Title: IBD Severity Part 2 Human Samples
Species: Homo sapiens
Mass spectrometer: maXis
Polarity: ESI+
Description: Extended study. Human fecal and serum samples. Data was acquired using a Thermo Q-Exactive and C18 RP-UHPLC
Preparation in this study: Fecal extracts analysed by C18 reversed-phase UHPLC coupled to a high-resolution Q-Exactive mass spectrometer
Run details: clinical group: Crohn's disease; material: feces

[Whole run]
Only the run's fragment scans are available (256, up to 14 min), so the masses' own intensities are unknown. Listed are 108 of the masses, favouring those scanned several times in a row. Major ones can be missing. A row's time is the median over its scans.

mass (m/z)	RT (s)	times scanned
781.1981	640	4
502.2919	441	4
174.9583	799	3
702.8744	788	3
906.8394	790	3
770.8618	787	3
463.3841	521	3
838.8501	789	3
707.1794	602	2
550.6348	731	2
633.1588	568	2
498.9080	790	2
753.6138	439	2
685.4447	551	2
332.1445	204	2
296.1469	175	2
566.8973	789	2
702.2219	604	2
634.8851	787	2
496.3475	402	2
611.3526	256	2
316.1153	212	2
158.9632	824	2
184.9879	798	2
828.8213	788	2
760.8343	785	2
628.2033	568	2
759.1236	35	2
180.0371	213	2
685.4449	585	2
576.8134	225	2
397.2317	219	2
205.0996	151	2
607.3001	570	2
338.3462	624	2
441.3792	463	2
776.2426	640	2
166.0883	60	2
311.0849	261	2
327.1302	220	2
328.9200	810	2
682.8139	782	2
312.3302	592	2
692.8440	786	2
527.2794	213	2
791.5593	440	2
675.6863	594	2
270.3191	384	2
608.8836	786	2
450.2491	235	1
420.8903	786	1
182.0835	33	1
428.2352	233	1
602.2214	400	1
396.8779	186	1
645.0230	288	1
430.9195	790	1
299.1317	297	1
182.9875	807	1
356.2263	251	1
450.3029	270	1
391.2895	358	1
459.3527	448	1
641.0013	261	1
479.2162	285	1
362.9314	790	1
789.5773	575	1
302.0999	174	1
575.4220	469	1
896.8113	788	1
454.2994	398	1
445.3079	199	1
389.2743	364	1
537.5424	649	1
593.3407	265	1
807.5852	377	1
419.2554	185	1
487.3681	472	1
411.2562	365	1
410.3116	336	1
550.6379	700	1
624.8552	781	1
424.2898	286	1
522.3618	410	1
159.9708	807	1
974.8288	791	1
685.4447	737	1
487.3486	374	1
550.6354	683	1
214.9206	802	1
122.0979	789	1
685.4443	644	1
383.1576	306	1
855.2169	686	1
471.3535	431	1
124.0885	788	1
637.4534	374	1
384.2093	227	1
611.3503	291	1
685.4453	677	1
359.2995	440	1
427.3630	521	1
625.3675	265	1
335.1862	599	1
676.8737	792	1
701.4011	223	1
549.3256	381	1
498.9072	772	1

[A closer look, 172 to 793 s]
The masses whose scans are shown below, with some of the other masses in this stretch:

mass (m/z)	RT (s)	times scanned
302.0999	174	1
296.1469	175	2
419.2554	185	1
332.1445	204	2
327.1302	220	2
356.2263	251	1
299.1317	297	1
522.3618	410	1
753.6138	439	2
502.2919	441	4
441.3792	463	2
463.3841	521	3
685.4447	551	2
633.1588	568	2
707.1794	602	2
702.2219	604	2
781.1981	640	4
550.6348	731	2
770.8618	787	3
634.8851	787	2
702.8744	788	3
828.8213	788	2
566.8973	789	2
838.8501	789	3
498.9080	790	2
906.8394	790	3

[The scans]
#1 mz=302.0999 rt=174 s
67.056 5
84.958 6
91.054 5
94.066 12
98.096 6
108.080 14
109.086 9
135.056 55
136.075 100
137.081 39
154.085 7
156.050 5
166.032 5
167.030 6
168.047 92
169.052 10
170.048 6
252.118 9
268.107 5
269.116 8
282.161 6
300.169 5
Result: Tentatively Cc1c[nH]c(CSc2nc3ccc(O)cc3[nH]2)c(C)c1=O (C15H15N3O2S, [M+H]+). Likely class: Benzimidazoles.
Peak formulas, by exact mass: 91.054: C7H7+; 94.066: C6H8N+; 108.080: C7H10N+; 135.056: C7H7N2O+; 136.075: C8H10NO+; 154.085: C8H12NO2+; 166.032: C8H8NOS+; 168.047: C8H10NOS+; 268.107: C15H14N3O2+ loss of H2S
Candidates for C15H15N3O2S [M+H]+, with the chance of each: 54% Cc1c[nH]c(CSc2nc3ccc(O)cc3[nH]2)c(C)c1=O; 4% COc1ccnc(CSc2nc3c(O)cccc3[nH]2)c1C (in silico); 42% not listed

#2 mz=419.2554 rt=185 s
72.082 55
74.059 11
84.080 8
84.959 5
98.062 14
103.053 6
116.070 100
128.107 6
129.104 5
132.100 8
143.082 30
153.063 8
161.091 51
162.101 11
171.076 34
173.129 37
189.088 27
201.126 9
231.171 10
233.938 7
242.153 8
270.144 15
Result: Tentatively CC(C)CC(NC(=O)C(NC(=O)C(NC(=O)C(N)CO)C(C)O)C(C)C)C(=O)O or a related isomer (C18H34N4O7, [M+H]+).
Peak formulas, by exact mass: 72.082: C4H10N+; 74.059: C3H8NO+; 84.080: C5H10N+; 103.053: C8H7+; 116.070: C5H10NO2+; 128.107: C7H14NO+; 143.082: C6H11N2O2+; 153.063: C7H9N2O2+; 161.091: C6H13N2O3+; 162.101: C9H12N3+; 171.076: C7H11N2O3+; 173.129: C8H17N2O2+; 189.088: C7H13N2O4+; 201.126: C14H17O+; 242.153: C16H20NO+; 270.144: C12H20N3O4+
Candidates for C18H34N4O7 [M+H]+, with the chance of each: 22% CC(C)CC(NC(=O)C(NC(=O)C(NC(=O)C(N)CO)C(C)O)C(C)C)C(=O)O; 4% CCC(C)C(NC(=O)C(NC(=O)C(NC(=O)C(N)CO)C(C)O)C(C)C)C(=O)O (in silico); 74% not listed

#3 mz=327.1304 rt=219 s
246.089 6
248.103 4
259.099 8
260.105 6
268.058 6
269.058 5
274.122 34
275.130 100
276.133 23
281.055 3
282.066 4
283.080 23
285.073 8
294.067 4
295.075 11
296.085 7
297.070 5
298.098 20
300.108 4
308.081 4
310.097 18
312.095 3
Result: The ion is C19H20ClN2O+. This scan alone may not settle the call.

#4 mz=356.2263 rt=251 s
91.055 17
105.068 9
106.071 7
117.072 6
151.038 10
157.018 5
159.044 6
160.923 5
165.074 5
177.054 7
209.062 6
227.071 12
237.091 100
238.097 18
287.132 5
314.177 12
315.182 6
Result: Tentative composition C22H30NO3+. Much of the strong signal is not assigned to this ion.

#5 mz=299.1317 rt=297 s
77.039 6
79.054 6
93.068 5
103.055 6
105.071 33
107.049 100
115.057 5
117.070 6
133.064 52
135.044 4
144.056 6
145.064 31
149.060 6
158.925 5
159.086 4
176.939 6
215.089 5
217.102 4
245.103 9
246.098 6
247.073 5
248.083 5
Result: [M+H]+ of C18H18O4, probably Enterolactone, O=C1OCC(Cc2cccc(O)c2)C1Cc1cccc(O)c1. Likely class: Furanoid lignans.
Peak formulas, by exact mass: 77.039: C6H5+ phenyl; 79.054: C6H7+; 93.068: C7H9+; 103.055: C8H7+; 105.071: C8H9+; 107.049: C7H7O+; 117.070: C9H9+; 133.064: C9H9O+; 135.044: C8H7O2+; 145.064: C10H9O+; 149.060: C9H9O2+; 217.102: C17H13+; 247.073: C17H11O2+
Candidates for C18H18O4 [M+H]+, with the chance of each: 87% Enterolactone, O=C1OCC(Cc2cccc(O)c2)C1Cc1cccc(O)c1; 13% not listed

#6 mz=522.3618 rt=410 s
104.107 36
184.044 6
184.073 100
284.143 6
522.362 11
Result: The ion is C26H53NO7P+. Likely class: Glycerophospholipids. This scan alone may not settle the call.
Peak formulas, by exact mass: 104.107: C5H14NO+

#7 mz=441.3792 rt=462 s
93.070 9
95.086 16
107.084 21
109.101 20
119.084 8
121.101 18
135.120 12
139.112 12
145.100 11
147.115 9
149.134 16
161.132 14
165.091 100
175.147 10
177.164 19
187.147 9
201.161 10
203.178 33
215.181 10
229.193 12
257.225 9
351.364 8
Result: Tentative composition C30H49O2+. This scan alone may not settle the call.
Peak formulas, by exact mass: 93.070: C7H9+; 95.086: C7H11+; 107.084: C8H11+; 109.101: C8H13+; 119.084: C9H11+; 121.101: C9H13+; 139.112: C9H15O+; 145.100: C11H13+; 147.115: C11H15+; 149.134: C11H17+; 161.132: C12H17+; 165.091: C10H13O2+; 175.147: C13H19+; 177.164: C13H21+; 187.147: C14H19+; 201.161: C15H21+; 203.178: C15H23+; 229.193: C17H25+; 257.225: C19H29+
Candidates, with the chance of each: 21% Soyaspongenol C, CC1(C)C=CC2(C)CCC3(C)C(=CCC4C5(C)CCC(O)C(C)(CO)C5CCC43C)C2C1 as [M+H]+; 6% soyasapogenol B, CC1(C)CC(O)C2(C)CCC3(C)C(=CCC4C5(C)CCC(O)C(C)(CO)C5CCC43C)C2C1 as [M+H-H2O]+; 73% not listed

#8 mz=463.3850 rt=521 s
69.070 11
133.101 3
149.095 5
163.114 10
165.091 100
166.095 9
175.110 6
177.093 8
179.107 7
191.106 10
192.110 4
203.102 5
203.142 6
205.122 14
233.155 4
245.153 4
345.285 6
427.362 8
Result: C29H51O4+; most likely C29H50O4 as [M+H]+. No structure assigned. Likely class: Prenol lipids. This scan alone may not settle the call.
Peak formulas, by exact mass: 69.070: C5H9+; 149.095: C10H13O+; 165.091: C10H13O2+; 175.110: C12H15O+; 179.107: C11H15O2+; 191.106: C12H15O2+; 203.142: C14H19O+; 205.122: C13H17O2+
Candidates for C29H50O4 [M+H]+, with the chance of each: 20% Cc1c(C)c2c(c(C)c1O)CCC(C)(CCCC(C)CCCC(C)(O)CCCC(C)(C)O)O2; 4% Cc1c(C)c2c(c(C)c1O)CCC(C)(CCCC(C)CC(O)CC(C)CCCC(C)(C)O)O2; 3% CC1=C(C)C(=O)C(CCC(C)(O)CCCC(C)CCCC(C)CCCC(C)CO)=C(C)C1=O; 73% not listed

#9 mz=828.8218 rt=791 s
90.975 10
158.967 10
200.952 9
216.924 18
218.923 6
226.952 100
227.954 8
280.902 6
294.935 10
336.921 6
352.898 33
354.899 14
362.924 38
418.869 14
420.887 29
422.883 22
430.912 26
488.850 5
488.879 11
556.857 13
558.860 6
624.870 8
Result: Reads as salt cluster ion (C11H11O22ClNa13+).

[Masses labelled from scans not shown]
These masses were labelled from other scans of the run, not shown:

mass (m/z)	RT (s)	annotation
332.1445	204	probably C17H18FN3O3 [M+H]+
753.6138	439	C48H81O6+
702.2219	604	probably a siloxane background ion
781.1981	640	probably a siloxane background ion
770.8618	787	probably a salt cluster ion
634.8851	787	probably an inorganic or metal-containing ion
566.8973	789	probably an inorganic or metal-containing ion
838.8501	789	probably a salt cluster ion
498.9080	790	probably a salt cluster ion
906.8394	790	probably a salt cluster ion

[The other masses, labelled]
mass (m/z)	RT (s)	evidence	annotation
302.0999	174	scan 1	tentatively Cc1c[nH]c(CSc2nc3ccc(O)cc3[nH]2)c(C)c1=O, C15H15N3O2S [M+H]+
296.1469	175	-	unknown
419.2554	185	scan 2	tentatively CC(C)CC(NC(=O)C(NC(=O)C(NC(=O)C(N)CO)C(C)O)C(C)C)C(=O)O or an isomer, C18H34N4O7 [M+H]+
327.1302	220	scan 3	probably C19H20ClN2O+
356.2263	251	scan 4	tentatively C22H30NO3+ (the spectrum may be mixed)
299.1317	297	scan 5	likely Enterolactone, C18H18O4 [M+H]+
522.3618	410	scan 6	probably C26H53NO7P+
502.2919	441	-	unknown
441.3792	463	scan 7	tentatively C30H49O2+
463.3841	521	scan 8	probably C29H50O4 [M+H]+
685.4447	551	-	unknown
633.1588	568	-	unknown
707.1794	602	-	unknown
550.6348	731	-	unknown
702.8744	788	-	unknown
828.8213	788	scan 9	probably a salt cluster ion